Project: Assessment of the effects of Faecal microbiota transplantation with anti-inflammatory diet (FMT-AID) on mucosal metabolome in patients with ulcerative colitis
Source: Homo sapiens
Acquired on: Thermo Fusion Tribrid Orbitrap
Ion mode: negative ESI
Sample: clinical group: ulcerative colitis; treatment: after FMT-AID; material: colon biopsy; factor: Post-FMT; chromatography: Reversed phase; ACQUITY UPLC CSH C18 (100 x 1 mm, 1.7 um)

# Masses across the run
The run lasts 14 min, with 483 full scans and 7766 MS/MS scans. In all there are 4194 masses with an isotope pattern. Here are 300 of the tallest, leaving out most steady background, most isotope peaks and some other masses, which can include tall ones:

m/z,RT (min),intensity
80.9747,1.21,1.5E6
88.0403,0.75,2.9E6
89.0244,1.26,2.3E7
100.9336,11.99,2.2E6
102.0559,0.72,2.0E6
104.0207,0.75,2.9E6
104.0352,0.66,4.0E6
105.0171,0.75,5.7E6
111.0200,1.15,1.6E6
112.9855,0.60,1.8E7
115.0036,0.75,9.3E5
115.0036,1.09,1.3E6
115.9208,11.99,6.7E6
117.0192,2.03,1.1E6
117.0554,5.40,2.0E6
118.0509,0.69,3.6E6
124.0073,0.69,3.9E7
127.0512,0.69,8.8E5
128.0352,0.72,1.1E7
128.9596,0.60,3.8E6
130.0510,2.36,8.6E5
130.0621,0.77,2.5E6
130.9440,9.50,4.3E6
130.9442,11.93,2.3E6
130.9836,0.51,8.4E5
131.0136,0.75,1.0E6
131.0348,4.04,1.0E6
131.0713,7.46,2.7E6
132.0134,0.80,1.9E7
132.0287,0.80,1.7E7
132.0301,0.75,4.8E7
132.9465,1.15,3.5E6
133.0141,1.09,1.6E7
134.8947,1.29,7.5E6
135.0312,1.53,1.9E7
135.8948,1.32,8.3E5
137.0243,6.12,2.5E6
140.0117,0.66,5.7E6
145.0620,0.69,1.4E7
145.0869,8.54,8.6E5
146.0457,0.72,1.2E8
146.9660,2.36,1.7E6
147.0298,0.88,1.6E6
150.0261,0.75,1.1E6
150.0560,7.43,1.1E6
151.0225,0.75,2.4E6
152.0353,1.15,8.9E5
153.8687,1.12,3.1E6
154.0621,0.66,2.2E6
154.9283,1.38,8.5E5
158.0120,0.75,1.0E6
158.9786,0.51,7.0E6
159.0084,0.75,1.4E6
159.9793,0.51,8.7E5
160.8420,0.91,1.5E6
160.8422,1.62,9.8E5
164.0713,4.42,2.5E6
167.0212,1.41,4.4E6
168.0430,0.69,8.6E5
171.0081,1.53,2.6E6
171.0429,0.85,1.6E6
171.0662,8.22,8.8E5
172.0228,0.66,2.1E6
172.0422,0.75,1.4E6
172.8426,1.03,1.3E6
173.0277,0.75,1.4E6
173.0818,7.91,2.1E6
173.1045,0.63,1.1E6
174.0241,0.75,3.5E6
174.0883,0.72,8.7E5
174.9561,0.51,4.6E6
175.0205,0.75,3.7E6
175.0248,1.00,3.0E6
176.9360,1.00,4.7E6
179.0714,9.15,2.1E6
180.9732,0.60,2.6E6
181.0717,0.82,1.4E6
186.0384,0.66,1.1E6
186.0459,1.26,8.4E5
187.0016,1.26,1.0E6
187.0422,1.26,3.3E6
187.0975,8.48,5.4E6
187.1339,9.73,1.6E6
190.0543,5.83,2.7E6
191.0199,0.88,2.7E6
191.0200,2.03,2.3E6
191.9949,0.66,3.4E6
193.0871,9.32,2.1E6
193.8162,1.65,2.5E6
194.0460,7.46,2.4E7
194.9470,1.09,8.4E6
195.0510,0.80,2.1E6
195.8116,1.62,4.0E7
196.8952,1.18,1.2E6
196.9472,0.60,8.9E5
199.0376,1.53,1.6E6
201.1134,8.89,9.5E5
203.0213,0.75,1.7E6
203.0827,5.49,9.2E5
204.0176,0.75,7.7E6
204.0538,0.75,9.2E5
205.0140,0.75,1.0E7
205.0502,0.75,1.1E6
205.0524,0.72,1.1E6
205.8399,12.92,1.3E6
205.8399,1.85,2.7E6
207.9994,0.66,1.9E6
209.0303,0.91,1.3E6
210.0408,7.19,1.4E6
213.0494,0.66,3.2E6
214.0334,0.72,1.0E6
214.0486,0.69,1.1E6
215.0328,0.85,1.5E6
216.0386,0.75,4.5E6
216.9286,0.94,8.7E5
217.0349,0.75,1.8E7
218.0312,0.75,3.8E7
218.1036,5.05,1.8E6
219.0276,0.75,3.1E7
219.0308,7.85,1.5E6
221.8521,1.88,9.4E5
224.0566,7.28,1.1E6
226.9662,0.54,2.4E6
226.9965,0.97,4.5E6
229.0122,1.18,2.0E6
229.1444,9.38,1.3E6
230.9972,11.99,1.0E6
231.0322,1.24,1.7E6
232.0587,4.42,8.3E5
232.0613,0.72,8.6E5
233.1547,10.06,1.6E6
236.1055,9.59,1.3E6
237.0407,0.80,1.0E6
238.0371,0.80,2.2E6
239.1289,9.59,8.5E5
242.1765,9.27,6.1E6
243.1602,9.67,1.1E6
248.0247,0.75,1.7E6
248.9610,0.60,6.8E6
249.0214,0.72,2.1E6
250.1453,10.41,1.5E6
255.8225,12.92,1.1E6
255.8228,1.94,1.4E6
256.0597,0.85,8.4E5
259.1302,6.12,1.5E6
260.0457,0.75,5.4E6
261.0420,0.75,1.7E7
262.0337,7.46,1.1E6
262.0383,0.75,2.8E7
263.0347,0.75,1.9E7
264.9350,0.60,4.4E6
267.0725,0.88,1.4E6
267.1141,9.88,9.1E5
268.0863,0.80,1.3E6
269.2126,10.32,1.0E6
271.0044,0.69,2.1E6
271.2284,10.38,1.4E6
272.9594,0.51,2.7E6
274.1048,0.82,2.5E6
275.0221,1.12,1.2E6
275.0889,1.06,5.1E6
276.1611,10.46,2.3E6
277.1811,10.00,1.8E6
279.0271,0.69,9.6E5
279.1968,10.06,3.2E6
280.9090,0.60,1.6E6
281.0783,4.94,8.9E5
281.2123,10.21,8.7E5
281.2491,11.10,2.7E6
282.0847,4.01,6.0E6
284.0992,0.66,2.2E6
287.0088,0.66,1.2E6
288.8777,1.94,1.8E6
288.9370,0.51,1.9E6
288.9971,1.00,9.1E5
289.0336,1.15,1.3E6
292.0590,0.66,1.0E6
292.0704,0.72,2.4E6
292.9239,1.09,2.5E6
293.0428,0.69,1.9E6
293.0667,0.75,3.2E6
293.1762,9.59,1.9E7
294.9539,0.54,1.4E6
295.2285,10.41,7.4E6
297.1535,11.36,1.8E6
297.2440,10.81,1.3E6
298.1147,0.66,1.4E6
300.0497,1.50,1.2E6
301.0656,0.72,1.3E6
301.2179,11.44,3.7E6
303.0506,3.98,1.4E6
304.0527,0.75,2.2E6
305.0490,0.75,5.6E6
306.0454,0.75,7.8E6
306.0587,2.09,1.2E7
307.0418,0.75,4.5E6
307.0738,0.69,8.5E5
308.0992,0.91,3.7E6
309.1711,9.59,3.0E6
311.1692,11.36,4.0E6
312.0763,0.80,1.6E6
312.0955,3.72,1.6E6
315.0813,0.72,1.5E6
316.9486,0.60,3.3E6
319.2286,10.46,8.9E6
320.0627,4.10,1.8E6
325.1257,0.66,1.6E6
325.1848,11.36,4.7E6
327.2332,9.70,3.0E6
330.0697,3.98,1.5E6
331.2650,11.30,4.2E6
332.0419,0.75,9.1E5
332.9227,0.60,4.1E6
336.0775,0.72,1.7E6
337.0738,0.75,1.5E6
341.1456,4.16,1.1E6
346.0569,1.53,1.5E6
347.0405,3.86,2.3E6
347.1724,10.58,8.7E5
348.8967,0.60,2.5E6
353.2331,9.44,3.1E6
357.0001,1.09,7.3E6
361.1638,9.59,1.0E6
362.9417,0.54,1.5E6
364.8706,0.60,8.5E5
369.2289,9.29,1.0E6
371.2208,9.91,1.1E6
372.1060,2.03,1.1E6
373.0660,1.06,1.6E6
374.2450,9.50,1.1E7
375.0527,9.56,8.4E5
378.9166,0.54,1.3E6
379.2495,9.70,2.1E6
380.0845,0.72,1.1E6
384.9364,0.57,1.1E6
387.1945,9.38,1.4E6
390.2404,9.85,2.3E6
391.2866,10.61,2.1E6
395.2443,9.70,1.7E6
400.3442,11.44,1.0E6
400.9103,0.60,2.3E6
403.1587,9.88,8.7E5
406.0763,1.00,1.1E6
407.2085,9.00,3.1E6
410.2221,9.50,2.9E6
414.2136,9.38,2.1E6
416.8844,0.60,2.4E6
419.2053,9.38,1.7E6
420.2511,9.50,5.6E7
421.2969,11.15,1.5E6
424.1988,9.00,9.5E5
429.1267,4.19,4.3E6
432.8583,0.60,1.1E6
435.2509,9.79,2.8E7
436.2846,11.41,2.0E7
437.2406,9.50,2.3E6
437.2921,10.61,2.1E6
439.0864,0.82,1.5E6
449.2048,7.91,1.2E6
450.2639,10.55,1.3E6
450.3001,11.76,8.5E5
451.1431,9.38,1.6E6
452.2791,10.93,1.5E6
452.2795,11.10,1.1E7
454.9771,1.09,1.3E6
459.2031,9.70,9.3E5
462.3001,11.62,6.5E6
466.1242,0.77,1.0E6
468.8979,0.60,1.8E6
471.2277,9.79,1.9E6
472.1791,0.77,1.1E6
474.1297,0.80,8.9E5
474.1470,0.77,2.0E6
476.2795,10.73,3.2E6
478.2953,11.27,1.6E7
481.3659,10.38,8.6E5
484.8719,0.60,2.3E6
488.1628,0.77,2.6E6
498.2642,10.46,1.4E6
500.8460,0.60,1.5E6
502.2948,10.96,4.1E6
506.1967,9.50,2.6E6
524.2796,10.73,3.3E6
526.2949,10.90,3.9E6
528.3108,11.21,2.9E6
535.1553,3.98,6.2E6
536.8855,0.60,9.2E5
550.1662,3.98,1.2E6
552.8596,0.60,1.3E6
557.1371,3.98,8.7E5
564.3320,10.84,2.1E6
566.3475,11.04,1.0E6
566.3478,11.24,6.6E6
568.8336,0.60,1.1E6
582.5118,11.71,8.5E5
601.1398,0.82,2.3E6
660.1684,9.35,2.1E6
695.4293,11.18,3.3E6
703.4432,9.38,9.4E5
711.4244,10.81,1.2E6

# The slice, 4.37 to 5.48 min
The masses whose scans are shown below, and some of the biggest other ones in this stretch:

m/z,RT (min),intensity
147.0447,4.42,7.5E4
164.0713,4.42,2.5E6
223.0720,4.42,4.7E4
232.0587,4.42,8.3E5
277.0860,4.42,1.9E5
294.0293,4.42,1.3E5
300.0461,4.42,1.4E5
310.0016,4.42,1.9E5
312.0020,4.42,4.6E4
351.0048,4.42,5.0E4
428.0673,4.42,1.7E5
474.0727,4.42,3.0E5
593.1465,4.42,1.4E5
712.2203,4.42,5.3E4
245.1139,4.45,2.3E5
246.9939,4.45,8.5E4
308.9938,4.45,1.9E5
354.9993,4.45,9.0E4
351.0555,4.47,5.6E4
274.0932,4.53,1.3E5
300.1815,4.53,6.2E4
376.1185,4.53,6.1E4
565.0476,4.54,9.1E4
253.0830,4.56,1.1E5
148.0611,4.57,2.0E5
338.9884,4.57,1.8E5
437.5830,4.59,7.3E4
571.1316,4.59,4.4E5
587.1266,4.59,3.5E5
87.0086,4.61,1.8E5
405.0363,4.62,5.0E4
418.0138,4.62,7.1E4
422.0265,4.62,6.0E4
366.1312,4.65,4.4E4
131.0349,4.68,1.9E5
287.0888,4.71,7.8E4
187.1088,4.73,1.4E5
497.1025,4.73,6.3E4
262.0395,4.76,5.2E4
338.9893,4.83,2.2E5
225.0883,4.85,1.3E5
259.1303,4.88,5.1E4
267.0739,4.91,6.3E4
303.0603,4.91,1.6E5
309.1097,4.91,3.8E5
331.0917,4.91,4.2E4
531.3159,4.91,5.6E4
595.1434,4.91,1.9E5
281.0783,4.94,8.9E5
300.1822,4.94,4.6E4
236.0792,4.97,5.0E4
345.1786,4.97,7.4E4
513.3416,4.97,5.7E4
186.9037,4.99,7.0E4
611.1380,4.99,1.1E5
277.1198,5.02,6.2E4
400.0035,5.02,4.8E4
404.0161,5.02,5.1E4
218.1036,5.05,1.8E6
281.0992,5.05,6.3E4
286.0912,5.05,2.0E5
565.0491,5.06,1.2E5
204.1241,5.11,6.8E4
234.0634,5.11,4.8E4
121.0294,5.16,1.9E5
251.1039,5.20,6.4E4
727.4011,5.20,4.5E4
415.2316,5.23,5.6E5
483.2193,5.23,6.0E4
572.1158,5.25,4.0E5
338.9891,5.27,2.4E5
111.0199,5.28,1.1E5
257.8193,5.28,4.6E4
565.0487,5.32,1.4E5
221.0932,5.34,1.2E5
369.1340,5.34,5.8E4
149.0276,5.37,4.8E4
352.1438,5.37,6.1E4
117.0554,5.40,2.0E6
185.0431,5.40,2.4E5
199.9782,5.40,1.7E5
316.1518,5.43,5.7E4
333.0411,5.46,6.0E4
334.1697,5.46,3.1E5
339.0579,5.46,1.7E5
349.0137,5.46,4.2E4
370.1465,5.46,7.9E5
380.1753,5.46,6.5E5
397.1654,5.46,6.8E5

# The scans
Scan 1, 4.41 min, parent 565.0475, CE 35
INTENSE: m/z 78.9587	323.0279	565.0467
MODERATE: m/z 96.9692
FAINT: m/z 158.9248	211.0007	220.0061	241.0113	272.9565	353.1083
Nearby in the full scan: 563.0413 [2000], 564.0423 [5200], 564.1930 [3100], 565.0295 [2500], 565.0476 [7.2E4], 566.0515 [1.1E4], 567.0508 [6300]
[M-H]-, C15H24N2O17P2, O=c1nc(O)ccn1C1OC(COP(=O)(O)OP(=O)(O)OC2OC(CO)C(O)C(O)C2O)C(O)C1O, Uridine diphosphate glucose [level 2] No standard was run, so an isomer is possible. Belongs to Nucleosides, nucleotides, and analogues / Pyrimidine nucleotides.
Peak formulas, by exact mass:
m/z 78.9587 O3P-
m/z 96.9692 H2O4P-
m/z 211.0007 C5H8O7P-
m/z 241.0113 C6H10O8P-
m/z 565.0467 precursor

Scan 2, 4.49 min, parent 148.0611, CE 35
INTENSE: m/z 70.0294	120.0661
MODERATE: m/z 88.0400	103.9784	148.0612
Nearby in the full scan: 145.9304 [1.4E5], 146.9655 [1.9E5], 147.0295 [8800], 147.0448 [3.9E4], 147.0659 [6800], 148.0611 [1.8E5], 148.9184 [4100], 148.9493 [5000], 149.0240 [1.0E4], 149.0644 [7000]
The ion is C5H10NO4-.
Peak formulas, by exact mass:
m/z 70.0294 C3H4NO- loss of C2H6O3
m/z 88.0400 C3H6NO2- loss of C2H4O2
m/z 120.0661 C4H10NO3- loss of CO
m/z 148.0612 precursor

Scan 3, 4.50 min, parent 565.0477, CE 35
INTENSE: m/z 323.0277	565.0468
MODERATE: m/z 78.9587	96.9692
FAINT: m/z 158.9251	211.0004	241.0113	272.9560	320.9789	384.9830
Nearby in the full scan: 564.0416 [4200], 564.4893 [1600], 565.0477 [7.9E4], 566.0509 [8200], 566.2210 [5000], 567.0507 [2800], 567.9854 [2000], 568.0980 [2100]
C15H24N2O17P2, seen as [M-H]-. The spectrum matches Uridine diphosphate glucose, OC1C(O)C(COP(=O)(O)OP(=O)(O)OC2OC(CO)C(O)C(O)C2O)OC1n1ccc(O)nc1=O (MSI level 2). No standard was run, so an isomer is possible.
Peak formulas, by exact mass:
m/z 78.9587 O3P-
m/z 96.9692 H2O4P-
m/z 211.0004 C5H8O7P-
m/z 241.0113 C6H10O8P-
m/z 272.9560 C5H7O9P2-
m/z 384.9830 C9H11N2O11P2- loss of C6H12O6
m/z 565.0468 precursor

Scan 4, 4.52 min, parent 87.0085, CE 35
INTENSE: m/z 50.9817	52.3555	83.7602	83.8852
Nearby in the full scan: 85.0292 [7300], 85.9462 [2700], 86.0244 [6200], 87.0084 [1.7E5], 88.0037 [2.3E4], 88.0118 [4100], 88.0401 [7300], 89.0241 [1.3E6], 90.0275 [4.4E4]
The ion is C3H3O3-. Possibly formed in the source. Much of the strong signal is not assigned to this ion.

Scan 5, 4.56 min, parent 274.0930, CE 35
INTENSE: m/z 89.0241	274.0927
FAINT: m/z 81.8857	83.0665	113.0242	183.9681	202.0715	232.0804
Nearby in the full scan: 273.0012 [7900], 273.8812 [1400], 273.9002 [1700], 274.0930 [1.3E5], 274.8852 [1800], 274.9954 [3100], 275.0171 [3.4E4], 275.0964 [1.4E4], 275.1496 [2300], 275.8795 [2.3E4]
Ion C11H16NO7-, likely [M-H]- of C11H17NO7; structure open.
Possible structures for C11H17NO7 [M-H]- (probability):
49% CC(O)=NC1C2OCC(O2)C(O)C1OC(C)C(=O)O
4% CC(=O)NC1C2COC(O2)C(O)C1OC(C)C(=O)O
47% something else
Peak formulas, by exact mass:
m/z 89.0241 C3H5O3- loss of C8H11NO4
m/z 113.0242 C5H5O3- loss of C6H11NO4
m/z 202.0715 C8H12NO5- loss of C3H4O2
m/z 274.0927 precursor

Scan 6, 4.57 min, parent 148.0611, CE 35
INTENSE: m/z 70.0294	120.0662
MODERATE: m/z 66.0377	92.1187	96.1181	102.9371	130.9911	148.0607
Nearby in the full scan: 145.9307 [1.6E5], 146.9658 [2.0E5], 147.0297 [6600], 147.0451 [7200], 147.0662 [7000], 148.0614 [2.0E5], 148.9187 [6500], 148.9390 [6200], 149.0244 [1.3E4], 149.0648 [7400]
Ion C5H10NO4-, likely [M-H]- of C5H11NO4; structure open. A better scan would help confirm this.
Possible structures for C5H11NO4 [M-H]- (probability):
31% N-[1,3-dihydroxy-2-(hydroxymethyl)propan-2-yl]formamide, O=CNC(CO)(CO)CO
3% N-(2,3,4-trihydroxybutyl)formamide, O=CNCC(O)C(O)CO
66% something else
Peak formulas, by exact mass:
m/z 70.0294 C3H4NO- loss of C2H6O3
m/z 120.0662 C4H10NO3- loss of CO
m/z 148.0607 precursor

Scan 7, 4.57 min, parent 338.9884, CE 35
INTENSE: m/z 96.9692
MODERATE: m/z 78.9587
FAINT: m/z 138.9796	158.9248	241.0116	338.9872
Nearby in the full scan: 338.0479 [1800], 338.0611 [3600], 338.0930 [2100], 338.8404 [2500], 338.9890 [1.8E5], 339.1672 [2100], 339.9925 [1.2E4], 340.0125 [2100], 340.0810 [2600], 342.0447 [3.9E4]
Ion C6H13O12P2-, likely [M-H]- of C6H14O12P2; structure open. Class: Organooxygen compounds.
Peak formulas, by exact mass:
m/z 78.9587 O3P-
m/z 96.9692 H2O4P-
m/z 241.0116 C6H10O8P- loss of H3PO4
m/z 338.9872 precursor

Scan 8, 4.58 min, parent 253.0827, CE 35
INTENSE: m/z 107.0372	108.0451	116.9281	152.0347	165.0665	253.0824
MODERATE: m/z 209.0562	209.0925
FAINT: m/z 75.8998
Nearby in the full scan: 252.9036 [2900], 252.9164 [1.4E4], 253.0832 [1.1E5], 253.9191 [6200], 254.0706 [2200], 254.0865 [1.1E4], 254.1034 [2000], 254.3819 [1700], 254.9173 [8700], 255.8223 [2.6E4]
Ion C11H13N2O5-, likely [M-H]- of C11H14N2O5; structure open.
Possible structures for C11H14N2O5 [M-H]- (probability):
22% CC(O)C(N)C(=O)Nc1ccc(O)c(C(=O)O)c1 (in silico)
78% something else
Peak formulas, by exact mass:
m/z 107.0372 C6H5NO-•
m/z 108.0451 C6H6NO- loss of C5H7NO4
m/z 152.0347 C7H6NO3- loss of C4H7NO2
m/z 165.0665 C8H9N2O2- loss of C3H4O3
m/z 209.0562 C9H9N2O4- loss of C2H4O
m/z 209.0925 C10H13N2O3- loss of CO2
m/z 253.0824 precursor

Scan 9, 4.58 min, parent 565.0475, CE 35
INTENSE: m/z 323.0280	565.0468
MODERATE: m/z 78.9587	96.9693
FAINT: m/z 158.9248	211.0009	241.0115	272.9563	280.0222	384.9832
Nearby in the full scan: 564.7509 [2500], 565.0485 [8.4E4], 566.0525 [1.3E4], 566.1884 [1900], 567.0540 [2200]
[M-H]- of Uridine diphosphate glucose (C15H24N2O17P2); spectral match. O=c1nc(O)ccn1C1OC(COP(=O)(O)OP(=O)(O)OC2OC(CO)C(O)C(O)C2O)C(O)C1O Regioisomers cannot be ruled out by MS2. (Nucleosides, nucleotides, and analogues / Pyrimidine nucleotides).
Peak formulas, by exact mass:
m/z 78.9587 O3P-
m/z 96.9693 H2O4P-
m/z 211.0009 C5H8O7P-
m/z 241.0115 C6H10O8P-
m/z 280.0222 C8H11NO8P-
m/z 384.9832 C9H11N2O11P2- loss of C6H12O6
m/z 565.0468 precursor

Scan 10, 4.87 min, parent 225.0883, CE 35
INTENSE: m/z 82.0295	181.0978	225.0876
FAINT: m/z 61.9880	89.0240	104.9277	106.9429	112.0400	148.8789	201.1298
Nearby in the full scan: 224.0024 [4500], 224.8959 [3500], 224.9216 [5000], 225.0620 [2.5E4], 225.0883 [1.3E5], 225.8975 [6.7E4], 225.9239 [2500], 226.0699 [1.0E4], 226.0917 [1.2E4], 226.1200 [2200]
Ion C10H13N2O4-, likely [M-H]- of C10H14N2O4; structure open. Class: Carboxylic acids and derivatives.
Possible structures for C10H14N2O4 [M-H]- (probability):
45% PyroGlu-Pro, O=C1CCC(C(=O)N2CCCC2C(=O)O)N1
9% O=C(O)C1CCC(=O)N1C(=O)C1CCCN1
5% CC1NC(C(=O)N2CCCC2C(=O)O)=CO1
4% Cc1ocnc1C(=O)NC(C(=O)O)C(C)C
4% Cc1coc(C(=O)NC(C(=O)O)C(C)C)n1
33% something else
Peak formulas, by exact mass:
m/z 82.0295 C4H4NO- loss of C6H9NO3
m/z 89.0240 C3H5O3- loss of C7H8N2O
m/z 112.0400 C5H6NO2- loss of C5H7NO2
m/z 181.0978 C9H13N2O2- loss of CO2
m/z 225.0876 precursor

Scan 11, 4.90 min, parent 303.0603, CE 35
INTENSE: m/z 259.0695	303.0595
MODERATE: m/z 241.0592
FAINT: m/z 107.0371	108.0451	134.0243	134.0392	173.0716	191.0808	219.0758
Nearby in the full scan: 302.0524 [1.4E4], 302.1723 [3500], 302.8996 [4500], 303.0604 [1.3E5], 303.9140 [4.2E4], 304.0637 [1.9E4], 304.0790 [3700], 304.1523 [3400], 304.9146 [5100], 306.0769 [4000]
Ion C12H12N2NaO6-, likely [M+Na-2H]- of C12H14N2O6; structure open. Class: Carboxylic acids and derivatives. This ion alone may not settle the call.
Peak formulas, by exact mass:
m/z 107.0371 C6H5NO-•
m/z 108.0451 C6H6NO- loss of C6H6NNaO5
m/z 134.0243 C7H4NO2- loss of C5H8NNaO4
m/z 173.0716 C10H9N2O- loss of C2H3NaO5
m/z 219.0758 C11H11N2O3- loss of CHNaO3
m/z 241.0592 C11H10N2NaO3- loss of CH2O3
m/z 259.0695 C11H12N2NaO4- loss of CO2
m/z 303.0595 precursor

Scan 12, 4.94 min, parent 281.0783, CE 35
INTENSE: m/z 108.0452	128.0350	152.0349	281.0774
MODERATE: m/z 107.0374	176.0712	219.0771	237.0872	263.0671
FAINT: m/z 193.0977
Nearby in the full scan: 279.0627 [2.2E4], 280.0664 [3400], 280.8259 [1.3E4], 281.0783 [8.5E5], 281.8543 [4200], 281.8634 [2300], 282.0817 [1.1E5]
Elutes with scan 11, and the two masses fit one molecule, C12H14N2O6, as [M+Na-2H]- there and [M-H]- here. That would make the ion C12H13N2O6-.
Peak formulas, by exact mass:
m/z 107.0374 C6H5NO-•
m/z 108.0452 C6H6NO- loss of C6H7NO5
m/z 128.0350 C5H6NO3- loss of C7H7NO3
m/z 152.0349 C7H6NO3- loss of C5H7NO3
m/z 176.0712 C10H10NO2- loss of C2H3NO4
m/z 193.0977 C10H13N2O2- loss of C2O4
m/z 219.0771 C11H11N2O3- loss of CH2O3
m/z 237.0872 C11H13N2O4- loss of CO2
m/z 263.0671 C12H11N2O5- loss of H2O
m/z 281.0774 precursor

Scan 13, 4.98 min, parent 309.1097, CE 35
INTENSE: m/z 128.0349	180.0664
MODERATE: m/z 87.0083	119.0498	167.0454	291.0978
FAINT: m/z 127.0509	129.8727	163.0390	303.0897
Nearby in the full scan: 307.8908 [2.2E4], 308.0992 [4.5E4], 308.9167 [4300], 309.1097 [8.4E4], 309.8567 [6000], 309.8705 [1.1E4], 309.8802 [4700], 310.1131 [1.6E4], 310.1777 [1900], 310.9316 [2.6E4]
Neutral formula C14H18N2O6 ([M-H]-); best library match Glutamyltyrosine, SMILES NC(CCC(=O)NC(Cc1ccc(O)cc1)C(=O)O)C(=O)O.
Peak formulas, by exact mass:
m/z 119.0498 C8H7O- loss of C6H10N2O5
m/z 127.0509 C5H7N2O2- loss of C9H10O4
m/z 128.0349 C5H6NO3- from *C(=O)CCC(N)C(=O)O
m/z 163.0390 C9H7O3- from *C(Cc1ccc(O)cc1)C(=O)O
m/z 167.0454 C7H7N2O3- loss of C7H10O3
m/z 180.0664 C9H10NO3- from *NC(Cc1ccc(O)cc1)C(=O)O
m/z 291.0978 C14H15N2O5- loss of H2O

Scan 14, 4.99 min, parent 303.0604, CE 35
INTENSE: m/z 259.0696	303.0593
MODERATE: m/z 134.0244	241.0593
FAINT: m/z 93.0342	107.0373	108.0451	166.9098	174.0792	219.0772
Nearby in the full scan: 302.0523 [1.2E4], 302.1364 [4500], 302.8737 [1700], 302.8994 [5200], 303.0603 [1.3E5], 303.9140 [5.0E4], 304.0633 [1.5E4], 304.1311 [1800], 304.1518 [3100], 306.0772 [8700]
Ion C12H12N2NaO6-, likely [M+Na-2H]- of C12H14N2O6; structure open. Class: Carboxylic acids and derivatives. This ion alone may not settle the call.
Peak formulas, by exact mass:
m/z 93.0342 C6H5O-
m/z 107.0373 C6H5NO-•
m/z 108.0451 C6H6NO- loss of C6H6NNaO5
m/z 134.0244 C7H4NO2- loss of C5H8NNaO4
m/z 174.0792 C10H10N2O-•
m/z 219.0772 C11H11N2O3- loss of CHNaO3
m/z 241.0593 C11H10N2NaO3- loss of CH2O3
m/z 259.0696 C11H12N2NaO4- loss of CO2
m/z 303.0593 precursor

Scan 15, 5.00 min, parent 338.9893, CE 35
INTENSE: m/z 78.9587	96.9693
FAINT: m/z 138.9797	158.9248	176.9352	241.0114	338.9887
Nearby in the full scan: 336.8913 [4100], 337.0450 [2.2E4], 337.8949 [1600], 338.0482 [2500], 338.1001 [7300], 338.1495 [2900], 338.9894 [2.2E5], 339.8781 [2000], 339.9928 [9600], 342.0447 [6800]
Ion C6H13O12P2-, likely [M-H]- of C6H14O12P2; structure open. Class: Organooxygen compounds.
Peak formulas, by exact mass:
m/z 78.9587 O3P-
m/z 96.9693 H2O4P-
m/z 138.9797 C2H4O5P-
m/z 241.0114 C6H10O8P- loss of H3PO4
m/z 338.9887 precursor

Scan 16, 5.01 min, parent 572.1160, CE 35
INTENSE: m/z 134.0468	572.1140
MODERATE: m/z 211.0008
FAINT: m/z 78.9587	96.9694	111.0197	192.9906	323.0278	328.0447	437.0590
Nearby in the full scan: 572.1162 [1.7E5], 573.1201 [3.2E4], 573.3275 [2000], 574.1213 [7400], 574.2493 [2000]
Ion C19H23N7O12P-, likely [M-H]- of C19H24N7O12P; structure open.
Possible structures for C19H24N7O12P [M-H]- (probability):
48% Nc1ncnc2c1ncn2C1OC(CO)C(OP(=O)(O)OCC2OC(n3ccc(=O)[nH]c3=O)C(O)C2O)C1O
15% Uridylyladenosine, Nc1ncnc2c1ncn2C1OC(COP(=O)(O)OC2C(CO)OC(n3ccc(=O)[nH]c3=O)C2O)C(O)C1O
7% Nc1ncnc2c1ncn2C1OC(CO)C(O)C1OP(=O)(O)OCC1OC(n2ccc(=O)[nH]c2=O)C(O)C1O
5% Nc1ncnc2c1ncn2C1OC(COP(=O)(O)OC2C(O)C(CO)OC2n2ccc(O)nc2=O)C(O)C1O
25% something else
Peak formulas, by exact mass:
m/z 78.9587 O3P-
m/z 96.9694 H2O4P-
m/z 111.0197 C4H3N2O2-
m/z 134.0468 C5H4N5-
m/z 211.0008 C5H8O7P-
m/z 572.1140 precursor

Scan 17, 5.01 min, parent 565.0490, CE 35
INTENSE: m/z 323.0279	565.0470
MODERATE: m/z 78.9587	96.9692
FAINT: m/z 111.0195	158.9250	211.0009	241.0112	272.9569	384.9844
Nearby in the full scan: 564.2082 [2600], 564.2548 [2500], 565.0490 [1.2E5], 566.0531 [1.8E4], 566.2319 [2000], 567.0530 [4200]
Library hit: Uridine diphosphate glucose; C15H24N2O17P2; [M-H]-; O=c1nc(O)ccn1C1OC(COP(=O)(O)OP(=O)(O)OC2OC(CO)C(O)C(O)C2O)C(O)C1O. Regioisomers cannot be ruled out by MS2. (Pyrimidine nucleotides).
Peak formulas, by exact mass:
m/z 78.9587 O3P-
m/z 96.9692 H2O4P-
m/z 111.0195 C4H3N2O2-
m/z 211.0009 C5H8O7P-
m/z 241.0112 C6H10O8P-
m/z 384.9844 C9H11N2O11P2- loss of C6H12O6
m/z 565.0470 precursor

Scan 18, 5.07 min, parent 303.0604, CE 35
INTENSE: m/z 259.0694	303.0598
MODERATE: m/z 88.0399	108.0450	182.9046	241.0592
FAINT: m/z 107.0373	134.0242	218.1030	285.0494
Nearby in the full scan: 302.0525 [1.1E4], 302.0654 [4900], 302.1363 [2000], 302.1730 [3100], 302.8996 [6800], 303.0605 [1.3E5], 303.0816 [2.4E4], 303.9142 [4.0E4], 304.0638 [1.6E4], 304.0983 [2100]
Ion C12H12N2NaO6-, likely [M+Na-2H]- of C12H14N2O6; structure open. Class: Carboxylic acids and derivatives. This ion alone may not settle the call.
Peak formulas, by exact mass:
m/z 88.0399 C3H6NO2-
m/z 107.0373 C6H5NO-•
m/z 108.0450 C6H6NO- loss of C6H6NNaO5
m/z 134.0242 C7H4NO2- loss of C5H8NNaO4
m/z 241.0592 C11H10N2NaO3- loss of CH2O3
m/z 259.0694 C11H12N2NaO4- loss of CO2
m/z 285.0494 C12H10N2NaO5- loss of H2O
m/z 303.0598 precursor

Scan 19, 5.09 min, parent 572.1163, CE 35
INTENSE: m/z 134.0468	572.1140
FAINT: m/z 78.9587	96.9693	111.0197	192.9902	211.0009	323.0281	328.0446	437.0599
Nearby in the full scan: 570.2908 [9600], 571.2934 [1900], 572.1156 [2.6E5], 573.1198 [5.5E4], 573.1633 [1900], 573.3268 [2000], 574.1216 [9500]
Ion C19H23N7O12P-, likely [M-H]- of C19H24N7O12P; structure open.
Possible structures for C19H24N7O12P [M-H]- (probability):
48% Nc1ncnc2c1ncn2C1OC(CO)C(OP(=O)(O)OCC2OC(n3ccc(=O)[nH]c3=O)C(O)C2O)C1O
15% Uridylyladenosine, Nc1ncnc2c1ncn2C1OC(COP(=O)(O)OC2C(CO)OC(n3ccc(=O)[nH]c3=O)C2O)C(O)C1O
7% Nc1ncnc2c1ncn2C1OC(CO)C(O)C1OP(=O)(O)OCC1OC(n2ccc(=O)[nH]c2=O)C(O)C1O
5% Nc1ncnc2c1ncn2C1OC(COP(=O)(O)OC2C(O)C(CO)OC2n2ccc(O)nc2=O)C(O)C1O
25% something else
Peak formulas, by exact mass:
m/z 78.9587 O3P-
m/z 96.9693 H2O4P-
m/z 111.0197 C4H3N2O2-
m/z 134.0468 C5H4N5-
m/z 192.9902 C5H6O6P-
m/z 211.0009 C5H8O7P-
m/z 572.1140 precursor

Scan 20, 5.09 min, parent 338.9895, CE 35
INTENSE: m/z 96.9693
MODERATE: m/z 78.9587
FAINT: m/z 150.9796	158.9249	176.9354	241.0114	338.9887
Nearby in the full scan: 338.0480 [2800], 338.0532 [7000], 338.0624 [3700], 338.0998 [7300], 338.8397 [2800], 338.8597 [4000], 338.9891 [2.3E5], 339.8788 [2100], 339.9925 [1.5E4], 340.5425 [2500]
Ion C6H13O12P2-, likely [M-H]- of C6H14O12P2; structure open. Class: Organooxygen compounds.
Peak formulas, by exact mass:
m/z 78.9587 O3P-
m/z 96.9693 H2O4P-
m/z 241.0114 C6H10O8P- loss of H3PO4
m/z 338.9887 precursor

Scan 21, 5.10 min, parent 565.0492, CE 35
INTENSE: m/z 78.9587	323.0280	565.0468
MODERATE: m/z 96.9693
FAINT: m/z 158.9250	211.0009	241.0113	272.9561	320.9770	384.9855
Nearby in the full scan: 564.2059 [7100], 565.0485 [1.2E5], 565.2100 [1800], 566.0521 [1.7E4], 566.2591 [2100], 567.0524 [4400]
[M-H]-, C15H24N2O17P2, O(P(=O)(O)OCC1OC(n2ccc(O)nc2=O)C(O)C1O)P(=O)(O)OC1OC(CO)C(O)C(O)C1O, Uridine diphosphate glucose [level 2] No standard was run, so an isomer is possible.
Peak formulas, by exact mass:
m/z 78.9587 O3P-
m/z 96.9693 H2O4P-
m/z 211.0009 C5H8O7P-
m/z 241.0113 C6H10O8P-
m/z 320.9770 C6H11O11P2-
m/z 384.9855 C14H11O9P2-
m/z 565.0468 precursor

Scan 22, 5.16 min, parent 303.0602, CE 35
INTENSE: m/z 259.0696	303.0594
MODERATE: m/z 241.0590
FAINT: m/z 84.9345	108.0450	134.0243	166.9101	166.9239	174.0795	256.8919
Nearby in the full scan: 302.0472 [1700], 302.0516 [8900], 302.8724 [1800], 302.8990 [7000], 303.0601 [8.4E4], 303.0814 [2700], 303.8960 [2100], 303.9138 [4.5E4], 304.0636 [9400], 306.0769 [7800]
Ion C12H12N2NaO6-, likely [M+Na-2H]- of C12H14N2O6; structure open. Class: Carboxylic acids and derivatives. This ion alone may not settle the call.
Peak formulas, by exact mass:
m/z 108.0450 C6H6NO- loss of C6H6NNaO5
m/z 134.0243 C7H4NO2- loss of C5H8NNaO4
m/z 174.0795 C10H10N2O-•
m/z 241.0590 C11H10N2NaO3- loss of CH2O3
m/z 259.0696 C11H12N2NaO4- loss of CO2
m/z 303.0594 precursor

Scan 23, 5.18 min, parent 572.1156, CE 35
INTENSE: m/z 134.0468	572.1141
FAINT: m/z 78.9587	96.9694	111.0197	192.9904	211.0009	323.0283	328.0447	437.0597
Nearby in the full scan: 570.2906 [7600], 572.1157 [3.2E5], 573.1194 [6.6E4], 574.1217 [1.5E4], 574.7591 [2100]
Ion C19H23N7O12P-, likely [M-H]- of C19H24N7O12P; structure open.
Possible structures for C19H24N7O12P [M-H]- (probability):
48% Nc1ncnc2c1ncn2C1OC(CO)C(OP(=O)(O)OCC2OC(n3ccc(=O)[nH]c3=O)C(O)C2O)C1O
15% Uridylyladenosine, Nc1ncnc2c1ncn2C1OC(COP(=O)(O)OC2C(CO)OC(n3ccc(=O)[nH]c3=O)C2O)C(O)C1O
7% Nc1ncnc2c1ncn2C1OC(CO)C(O)C1OP(=O)(O)OCC1OC(n2ccc(=O)[nH]c2=O)C(O)C1O
5% Nc1ncnc2c1ncn2C1OC(COP(=O)(O)OC2C(O)C(CO)OC2n2ccc(O)nc2=O)C(O)C1O
25% something else
Peak formulas, by exact mass:
m/z 78.9587 O3P-
m/z 111.0197 C4H3N2O2-
m/z 134.0468 C5H4N5-
m/z 572.1141 precursor

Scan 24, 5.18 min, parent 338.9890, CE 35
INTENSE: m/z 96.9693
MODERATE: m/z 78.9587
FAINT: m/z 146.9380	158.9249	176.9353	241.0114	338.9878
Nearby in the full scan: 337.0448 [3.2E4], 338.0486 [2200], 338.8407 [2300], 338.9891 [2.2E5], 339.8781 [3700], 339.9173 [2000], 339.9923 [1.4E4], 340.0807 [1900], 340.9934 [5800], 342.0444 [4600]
Ion C6H13O12P2-, likely [M-H]- of C6H14O12P2; structure open.
Peak formulas, by exact mass:
m/z 78.9587 O3P-
m/z 96.9693 H2O4P-
m/z 241.0114 C6H10O8P- loss of H3PO4
m/z 338.9878 precursor

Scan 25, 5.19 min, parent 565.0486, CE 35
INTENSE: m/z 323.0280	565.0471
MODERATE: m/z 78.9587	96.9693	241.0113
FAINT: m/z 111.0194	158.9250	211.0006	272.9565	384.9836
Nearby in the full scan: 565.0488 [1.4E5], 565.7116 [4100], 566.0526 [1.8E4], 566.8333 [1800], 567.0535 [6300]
C15H24N2O17P2, seen as [M-H]-. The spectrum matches Uridine diphosphate glucose, O=c1nc(O)ccn1C1OC(COP(=O)(O)OP(=O)(O)OC2OC(CO)C(O)C(O)C2O)C(O)C1O (MSI level 2). No standard was run, so an isomer is possible. (Pyrimidine nucleotides).
Peak formulas, by exact mass:
m/z 78.9587 O3P-
m/z 96.9693 H2O4P-
m/z 111.0194 C4H3N2O2-
m/z 211.0006 C5H8O7P-
m/z 241.0113 C6H10O8P-
m/z 384.9836 C9H11N2O11P2- loss of C6H12O6
m/z 565.0471 precursor

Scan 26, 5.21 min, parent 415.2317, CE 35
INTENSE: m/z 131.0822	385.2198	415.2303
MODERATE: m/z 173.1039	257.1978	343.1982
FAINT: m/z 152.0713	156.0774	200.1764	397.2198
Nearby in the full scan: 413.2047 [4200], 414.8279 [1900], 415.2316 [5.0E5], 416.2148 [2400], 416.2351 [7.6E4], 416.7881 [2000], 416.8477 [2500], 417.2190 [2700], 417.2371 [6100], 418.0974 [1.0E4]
Ion C17H31N6O6-, likely [M-H]- of C17H32N6O6; structure open. Class: Polypeptides.
Peak formulas, by exact mass:
m/z 131.0822 C5H11N2O2-
m/z 152.0713 C8H10NO2-
m/z 156.0774 C6H10N3O2-
m/z 173.1039 C6H13N4O2-
m/z 200.1764 C10H22N3O-
m/z 257.1978 C12H25N4O2- loss of C5H6N2O4
m/z 343.1982 C15H27N4O5- loss of C2H4N2O
m/z 385.2198 C16H29N6O5- loss of CH2O
m/z 397.2198 C17H29N6O5- loss of H2O
m/z 415.2303 precursor

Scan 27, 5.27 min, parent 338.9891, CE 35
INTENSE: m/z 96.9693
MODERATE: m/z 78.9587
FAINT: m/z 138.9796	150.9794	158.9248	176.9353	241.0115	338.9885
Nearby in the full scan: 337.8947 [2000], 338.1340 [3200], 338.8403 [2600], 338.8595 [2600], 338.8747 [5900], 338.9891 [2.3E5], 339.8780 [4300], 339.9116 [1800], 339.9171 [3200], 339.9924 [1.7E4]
Ion C6H13O12P2-, likely [M-H]- of C6H14O12P2; structure open.
Peak formulas, by exact mass:
m/z 78.9587 O3P-
m/z 96.9693 H2O4P-
m/z 241.0115 C6H10O8P- loss of H3PO4
m/z 338.9885 precursor

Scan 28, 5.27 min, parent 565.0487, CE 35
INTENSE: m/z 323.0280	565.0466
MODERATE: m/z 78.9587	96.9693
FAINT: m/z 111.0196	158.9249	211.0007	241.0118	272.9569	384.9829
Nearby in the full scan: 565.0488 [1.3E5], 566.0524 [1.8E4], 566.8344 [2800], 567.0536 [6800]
Uridine diphosphate glucose, C15H24N2O17P2, [M-H]-, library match (level 2). SMILES O=c1nc(O)ccn1C1OC(COP(=O)(O)OP(=O)(O)OC2OC(CO)C(O)C(O)C2O)C(O)C1O Regioisomers cannot be ruled out by MS2. Compound class: Nucleosides, nucleotides, and analogues / Pyrimidine nucleotides.
Peak formulas, by exact mass:
m/z 78.9587 O3P-
m/z 96.9693 H2O4P-
m/z 111.0196 C4H3N2O2-
m/z 211.0007 C5H8O7P-
m/z 241.0118 C6H10O8P-
m/z 384.9829 C9H11N2O11P2- loss of C6H12O6
m/z 565.0466 precursor

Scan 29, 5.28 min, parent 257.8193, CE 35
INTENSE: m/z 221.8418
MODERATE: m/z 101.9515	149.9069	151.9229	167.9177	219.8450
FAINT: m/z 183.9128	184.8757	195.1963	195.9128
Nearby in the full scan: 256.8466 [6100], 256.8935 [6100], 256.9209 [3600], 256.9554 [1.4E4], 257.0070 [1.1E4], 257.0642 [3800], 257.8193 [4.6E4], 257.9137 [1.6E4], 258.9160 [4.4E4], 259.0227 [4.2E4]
Likely inorganic or metal-containing ion.

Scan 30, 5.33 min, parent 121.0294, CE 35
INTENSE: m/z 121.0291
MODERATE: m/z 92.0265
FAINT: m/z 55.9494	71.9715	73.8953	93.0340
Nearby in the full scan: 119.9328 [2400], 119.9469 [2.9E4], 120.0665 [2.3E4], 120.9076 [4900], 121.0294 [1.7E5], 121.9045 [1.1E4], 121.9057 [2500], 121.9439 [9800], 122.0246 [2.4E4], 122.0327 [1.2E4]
Ion C7H5O2-, likely [M-H]- of C7H6O2; structure open. Class: Organooxygen compounds.
Possible structures for C7H6O2 [M-H]- (probability):
47% 4-hydroxybenzaldehyde, O=Cc1ccc(O)cc1
14% 3-Hydroxybenzaldehyde, O=Cc1cccc(O)c1
10% 2-Hydroxybenzaldehyde, O=Cc1ccccc1O
29% something else
Peak formulas, by exact mass:
m/z 92.0265 C6H4O-•
m/z 93.0340 C6H5O- loss of CO
m/z 121.0291 precursor

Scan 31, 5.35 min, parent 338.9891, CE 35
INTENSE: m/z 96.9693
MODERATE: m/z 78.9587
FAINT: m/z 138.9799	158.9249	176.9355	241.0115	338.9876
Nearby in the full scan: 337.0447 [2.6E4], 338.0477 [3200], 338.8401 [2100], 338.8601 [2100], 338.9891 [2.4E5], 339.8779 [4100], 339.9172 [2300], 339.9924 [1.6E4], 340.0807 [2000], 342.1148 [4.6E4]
Ion C6H13O12P2-, likely [M-H]- of C6H14O12P2; structure open.
Peak formulas, by exact mass:
m/z 78.9587 O3P-
m/z 96.9693 H2O4P-
m/z 241.0115 C6H10O8P- loss of H3PO4
m/z 338.9876 precursor

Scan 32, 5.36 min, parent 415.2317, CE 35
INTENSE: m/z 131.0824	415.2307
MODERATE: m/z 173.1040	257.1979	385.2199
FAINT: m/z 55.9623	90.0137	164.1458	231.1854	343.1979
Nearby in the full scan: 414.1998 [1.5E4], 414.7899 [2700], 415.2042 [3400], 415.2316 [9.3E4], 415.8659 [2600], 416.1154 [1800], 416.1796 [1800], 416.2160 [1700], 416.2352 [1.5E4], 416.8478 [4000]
Ion C17H31N6O6-, likely [M-H]- of C17H32N6O6; structure open.
Peak formulas, by exact mass:
m/z 131.0824 C5H11N2O2-
m/z 173.1040 C6H13N4O2-
m/z 231.1854 C15H23N2- loss of C2H8N4O6
m/z 257.1979 C12H25N4O2- loss of C5H6N2O4
m/z 343.1979 C15H27N4O5- loss of C2H4N2O
m/z 385.2199 C16H29N6O5- loss of CH2O
m/z 415.2307 precursor

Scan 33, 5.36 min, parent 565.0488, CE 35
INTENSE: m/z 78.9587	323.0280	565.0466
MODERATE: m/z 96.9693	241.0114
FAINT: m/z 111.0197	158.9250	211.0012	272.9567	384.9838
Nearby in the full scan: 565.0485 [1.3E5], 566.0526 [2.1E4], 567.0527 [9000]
Uridine diphosphate glucose, C15H24N2O17P2, [M-H]-, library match (level 2). SMILES O=c1nc(O)ccn1C1OC(COP(=O)(O)OP(=O)(O)OC2OC(CO)C(O)C(O)C2O)C(O)C1O Isomers are not excluded.
Peak formulas, by exact mass:
m/z 78.9587 O3P-
m/z 96.9693 H2O4P-
m/z 111.0197 C4H3N2O2-
m/z 211.0012 C5H8O7P-
m/z 241.0114 C6H10O8P-
m/z 384.9838 C9H11N2O11P2- loss of C6H12O6
m/z 565.0466 precursor

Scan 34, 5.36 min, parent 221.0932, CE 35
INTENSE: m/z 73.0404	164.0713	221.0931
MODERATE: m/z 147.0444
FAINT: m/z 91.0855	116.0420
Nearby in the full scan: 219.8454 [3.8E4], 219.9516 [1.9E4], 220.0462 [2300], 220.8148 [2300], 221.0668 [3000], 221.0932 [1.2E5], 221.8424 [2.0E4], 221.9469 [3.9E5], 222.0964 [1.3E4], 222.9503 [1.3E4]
The ion is C11H13N2O3-. Class: Carboxylic acids and derivatives.
Peak formulas, by exact mass:
m/z 73.0404 C2H5N2O- loss of C9H8O2
m/z 147.0444 C9H7O2- loss of C2H6N2O
m/z 164.0713 C9H10NO2- loss of C2H3NO
m/z 221.0931 precursor

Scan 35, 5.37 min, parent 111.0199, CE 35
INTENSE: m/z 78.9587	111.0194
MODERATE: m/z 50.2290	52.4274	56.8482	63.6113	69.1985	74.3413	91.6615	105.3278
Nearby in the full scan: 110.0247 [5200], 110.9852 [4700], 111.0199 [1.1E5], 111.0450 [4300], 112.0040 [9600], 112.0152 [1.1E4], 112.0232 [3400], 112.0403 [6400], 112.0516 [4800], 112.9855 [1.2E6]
The ion is C4H3N2O2-. Possibly formed in the source. Much of the strong signal is not assigned to this ion.

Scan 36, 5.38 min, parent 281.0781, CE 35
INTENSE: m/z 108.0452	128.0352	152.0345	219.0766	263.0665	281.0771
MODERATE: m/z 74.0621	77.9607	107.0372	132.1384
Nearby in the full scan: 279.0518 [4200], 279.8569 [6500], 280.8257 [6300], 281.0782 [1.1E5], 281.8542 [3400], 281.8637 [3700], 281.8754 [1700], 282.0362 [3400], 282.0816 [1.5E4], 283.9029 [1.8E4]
This mass peaks at the same time as that of scan 11, and the two masses fit one molecule, C12H14N2O6, as [M+Na-2H]- there and [M-H]- here. The ion is then C12H13N2O6-.
Possible structures for C12H14N2O6 [M-H]- (probability):
8% NC(CCC(=O)Nc1ccc(O)c(C(=O)O)c1)C(=O)O
7% NC(CCC(=O)Nc1cc(C(=O)O)ccc1O)C(=O)O (in silico)
85% something else
Peak formulas, by exact mass:
m/z 107.0372 C6H5NO-•
m/z 108.0452 C6H6NO- loss of C6H7NO5
m/z 128.0352 C5H6NO3- loss of C7H7NO3
m/z 152.0345 C7H6NO3- loss of C5H7NO3
m/z 219.0766 C11H11N2O3- loss of CH2O3
m/z 263.0665 C12H11N2O5- loss of H2O
m/z 281.0771 precursor

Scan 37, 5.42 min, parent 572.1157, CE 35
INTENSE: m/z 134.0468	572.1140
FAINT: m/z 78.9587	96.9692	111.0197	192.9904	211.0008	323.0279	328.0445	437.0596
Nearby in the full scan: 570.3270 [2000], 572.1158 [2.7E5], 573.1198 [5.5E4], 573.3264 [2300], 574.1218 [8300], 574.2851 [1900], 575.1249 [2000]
Ion C19H23N7O12P-, likely [M-H]- of C19H24N7O12P; structure open.
Possible structures for C19H24N7O12P [M-H]- (probability):
48% Nc1ncnc2c1ncn2C1OC(CO)C(OP(=O)(O)OCC2OC(n3ccc(=O)[nH]c3=O)C(O)C2O)C1O
15% Uridylyladenosine, Nc1ncnc2c1ncn2C1OC(COP(=O)(O)OC2C(CO)OC(n3ccc(=O)[nH]c3=O)C2O)C(O)C1O
7% Nc1ncnc2c1ncn2C1OC(CO)C(O)C1OP(=O)(O)OCC1OC(n2ccc(=O)[nH]c2=O)C(O)C1O
5% Nc1ncnc2c1ncn2C1OC(COP(=O)(O)OC2C(O)C(CO)OC2n2ccc(O)nc2=O)C(O)C1O
25% something else
Peak formulas, by exact mass:
m/z 78.9587 O3P-
m/z 96.9692 H2O4P-
m/z 111.0197 C4H3N2O2-
m/z 134.0468 C5H4N5-
m/z 192.9904 C5H6O6P-
m/z 211.0008 C5H8O7P-
m/z 572.1140 precursor

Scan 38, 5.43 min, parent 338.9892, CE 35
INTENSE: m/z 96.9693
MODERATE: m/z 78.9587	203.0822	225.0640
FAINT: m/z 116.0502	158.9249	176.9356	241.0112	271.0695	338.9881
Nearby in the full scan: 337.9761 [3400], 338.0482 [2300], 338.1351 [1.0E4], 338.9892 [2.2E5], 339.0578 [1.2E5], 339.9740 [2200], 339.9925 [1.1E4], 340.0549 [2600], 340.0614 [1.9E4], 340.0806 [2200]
Ion C6H13O12P2-, likely [M-H]- of C6H14O12P2; structure open. Class: Organooxygen compounds.
Peak formulas, by exact mass:
m/z 78.9587 O3P-
m/z 96.9693 H2O4P-
m/z 241.0112 C6H10O8P- loss of H3PO4
m/z 338.9881 precursor

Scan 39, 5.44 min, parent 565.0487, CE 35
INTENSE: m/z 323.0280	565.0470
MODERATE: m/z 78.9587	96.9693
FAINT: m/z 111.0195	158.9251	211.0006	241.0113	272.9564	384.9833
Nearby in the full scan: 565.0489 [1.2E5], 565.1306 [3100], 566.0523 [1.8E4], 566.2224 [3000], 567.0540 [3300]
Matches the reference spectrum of Uridine diphosphate glucose. Formula C15H24N2O17P2, ion [M-H]-, structure Oc1ccn(C2OC(COP(=O)(O)OP(=O)(O)OC3OC(CO)C(O)C(O)C3O)C(O)C2O)c(=O)n1. A positional isomer or stereoisomer could give the same spectrum. Belongs to Nucleosides, nucleotides, and analogues > Pyrimidine nucleotides.
Peak formulas, by exact mass:
m/z 78.9587 O3P-
m/z 96.9693 H2O4P-
m/z 111.0195 C4H3N2O2-
m/z 211.0006 C5H8O7P-
m/z 241.0113 C6H10O8P-
m/z 384.9833 C9H11N2O11P2- loss of C6H12O6
m/z 565.0470 precursor

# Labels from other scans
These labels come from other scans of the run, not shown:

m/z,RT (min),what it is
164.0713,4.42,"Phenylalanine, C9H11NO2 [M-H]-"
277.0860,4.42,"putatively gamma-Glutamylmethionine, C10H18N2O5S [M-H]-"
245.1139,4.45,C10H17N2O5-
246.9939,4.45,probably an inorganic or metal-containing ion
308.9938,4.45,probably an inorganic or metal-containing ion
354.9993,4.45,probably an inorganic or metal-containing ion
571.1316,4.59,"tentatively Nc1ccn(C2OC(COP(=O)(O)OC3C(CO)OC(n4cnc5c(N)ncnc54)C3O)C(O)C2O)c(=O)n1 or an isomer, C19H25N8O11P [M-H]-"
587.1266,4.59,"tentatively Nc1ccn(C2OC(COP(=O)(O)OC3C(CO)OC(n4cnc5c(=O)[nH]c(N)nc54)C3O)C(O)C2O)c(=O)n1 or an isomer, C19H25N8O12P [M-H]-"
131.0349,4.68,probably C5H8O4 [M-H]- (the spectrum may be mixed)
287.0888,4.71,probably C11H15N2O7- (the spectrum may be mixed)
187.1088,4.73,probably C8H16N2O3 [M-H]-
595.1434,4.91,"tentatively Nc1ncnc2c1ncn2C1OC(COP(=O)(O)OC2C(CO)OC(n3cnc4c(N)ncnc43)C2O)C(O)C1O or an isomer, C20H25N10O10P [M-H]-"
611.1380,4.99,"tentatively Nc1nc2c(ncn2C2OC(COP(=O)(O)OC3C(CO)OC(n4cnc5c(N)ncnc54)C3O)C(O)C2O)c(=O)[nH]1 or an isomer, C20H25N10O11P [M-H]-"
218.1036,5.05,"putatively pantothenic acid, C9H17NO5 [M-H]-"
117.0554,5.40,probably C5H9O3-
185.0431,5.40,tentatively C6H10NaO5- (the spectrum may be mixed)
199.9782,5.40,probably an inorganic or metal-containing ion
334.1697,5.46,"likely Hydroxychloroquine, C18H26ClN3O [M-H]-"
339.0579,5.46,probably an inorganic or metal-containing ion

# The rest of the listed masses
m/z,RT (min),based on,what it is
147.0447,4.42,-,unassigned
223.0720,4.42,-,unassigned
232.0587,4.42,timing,probably [M-H+HCOONa]- of the molecule that gives 164.0713 (Phenylalanine)
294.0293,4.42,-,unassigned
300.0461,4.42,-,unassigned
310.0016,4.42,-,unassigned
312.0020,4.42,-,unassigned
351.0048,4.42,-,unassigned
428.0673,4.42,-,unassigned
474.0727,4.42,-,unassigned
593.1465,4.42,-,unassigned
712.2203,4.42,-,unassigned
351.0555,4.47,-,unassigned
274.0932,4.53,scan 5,probably C11H17NO7 [M-H]-
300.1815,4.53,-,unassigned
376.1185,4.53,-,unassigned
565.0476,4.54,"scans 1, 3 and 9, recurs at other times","putatively Uridine diphosphate glucose or an isomer, C15H24N2O17P2 [M-H]- (perhaps background, or a peak's tail)"
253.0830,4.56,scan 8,probably C11H14N2O5 [M-H]-
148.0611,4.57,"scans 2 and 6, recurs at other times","probably C5H11NO4 [M-H]- (perhaps background, or a peak's tail)"
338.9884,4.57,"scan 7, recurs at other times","probably C6H14O12P2 [M-H]- (perhaps background, or a peak's tail)"
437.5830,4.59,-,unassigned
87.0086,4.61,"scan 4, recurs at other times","probably C3H3O3- (the spectrum may be mixed) (perhaps background, or a peak's tail)"
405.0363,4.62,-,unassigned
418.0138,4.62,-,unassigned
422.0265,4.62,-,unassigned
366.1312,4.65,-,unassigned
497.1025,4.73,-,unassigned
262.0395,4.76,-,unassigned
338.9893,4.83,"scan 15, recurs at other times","probably C6H14O12P2 [M-H]- (perhaps background, or a peak's tail)"
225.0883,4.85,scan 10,probably C10H14N2O4 [M-H]-
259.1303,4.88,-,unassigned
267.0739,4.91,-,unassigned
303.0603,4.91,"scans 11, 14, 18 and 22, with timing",probably [M+Na-2H]- of the molecule that gives 281.0783 (C12H14N2O6)
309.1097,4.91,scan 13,"putatively Glutamyltyrosine, C14H18N2O6 [M-H]-"
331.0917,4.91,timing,probably [M+Na-2H]- of the molecule that gives 309.1097 (putatively Glutamyltyrosine)
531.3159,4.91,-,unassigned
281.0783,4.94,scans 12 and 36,probably C12H14N2O6 [M-H]-
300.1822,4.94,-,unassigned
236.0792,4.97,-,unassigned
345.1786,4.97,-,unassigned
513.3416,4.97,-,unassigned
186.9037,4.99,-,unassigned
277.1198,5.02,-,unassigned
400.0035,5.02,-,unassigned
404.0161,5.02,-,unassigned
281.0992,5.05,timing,probably [M+NO3]- of the molecule that gives 218.1036 (putatively pantothenic acid)
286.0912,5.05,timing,probably [M-H+HCOONa]- of the molecule that gives 218.1036 (putatively pantothenic acid)
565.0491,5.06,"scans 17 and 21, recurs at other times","putatively Uridine diphosphate glucose or an isomer, C15H24N2O17P2 [M-H]- (perhaps background, or a peak's tail)"
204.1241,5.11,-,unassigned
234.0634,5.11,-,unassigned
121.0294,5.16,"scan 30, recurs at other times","probably C7H6O2 [M-H]- (perhaps background, or a peak's tail)"
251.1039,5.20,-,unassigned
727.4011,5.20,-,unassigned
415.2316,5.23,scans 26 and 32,probably C17H32N6O6 [M-H]-
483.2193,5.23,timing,probably [M-H+HCOONa]- of the molecule that gives 415.2316 (C17H32N6O6)
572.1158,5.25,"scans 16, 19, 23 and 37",probably C19H24N7O12P [M-H]-
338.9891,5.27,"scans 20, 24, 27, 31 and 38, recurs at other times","probably C6H14O12P2 [M-H]- (perhaps background, or a peak's tail)"
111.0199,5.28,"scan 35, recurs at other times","probably C4H3N2O2- (the spectrum may be mixed) (perhaps background, or a peak's tail)"
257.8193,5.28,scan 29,probably an inorganic or metal-containing ion
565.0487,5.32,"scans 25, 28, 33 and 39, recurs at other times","putatively Uridine diphosphate glucose or an isomer, C15H24N2O17P2 [M-H]- (perhaps background, or a peak's tail)"
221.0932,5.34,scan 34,C11H13N2O3-
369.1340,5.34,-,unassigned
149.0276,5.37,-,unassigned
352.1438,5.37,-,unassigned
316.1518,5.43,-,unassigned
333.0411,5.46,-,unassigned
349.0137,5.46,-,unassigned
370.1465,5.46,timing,probably [M+Cl]- of the molecule that gives 334.1697 (likely Hydroxychloroquine)
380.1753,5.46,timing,probably [M+HCOO]- of the molecule that gives 334.1697 (likely Hydroxychloroquine)
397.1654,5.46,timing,probably [M+NO3]- of the molecule that gives 334.1697 (likely Hydroxychloroquine)

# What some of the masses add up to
- At 4.42 min, 2 masses probably come from one molecule, Phenylalanine (C9H11NO2): 164.0713 [M-H]- and 232.0587 [M-H+HCOONa]-.
- At 4.91 min, 2 masses probably come from one molecule, putatively Glutamyltyrosine (C14H18N2O6): 309.1097 [M-H]- and 331.0917 [M+Na-2H]-.
- At 4.94 min, 2 masses probably come from one molecule, C12H14N2O6: 281.0783 [M-H]- and 303.0603 [M+Na-2H]-.
- At 5.05 min, 3 masses probably come from one molecule, putatively pantothenic acid (C9H17NO5): 218.1036 [M-H]-, 281.0992 [M+NO3]- and 286.0912 [M-H+HCOONa]-.
- At 5.23 min, 2 masses probably come from one molecule, C17H32N6O6: 415.2316 [M-H]- and 483.2193 [M-H+HCOONa]-.
- At 5.46 min, 4 masses probably come from one molecule, likely Hydroxychloroquine (C18H26ClN3O): 334.1697 [M-H]-, 380.1753 [M+HCOO]-, 370.1465 [M+Cl]- and 397.1654 [M+NO3]-.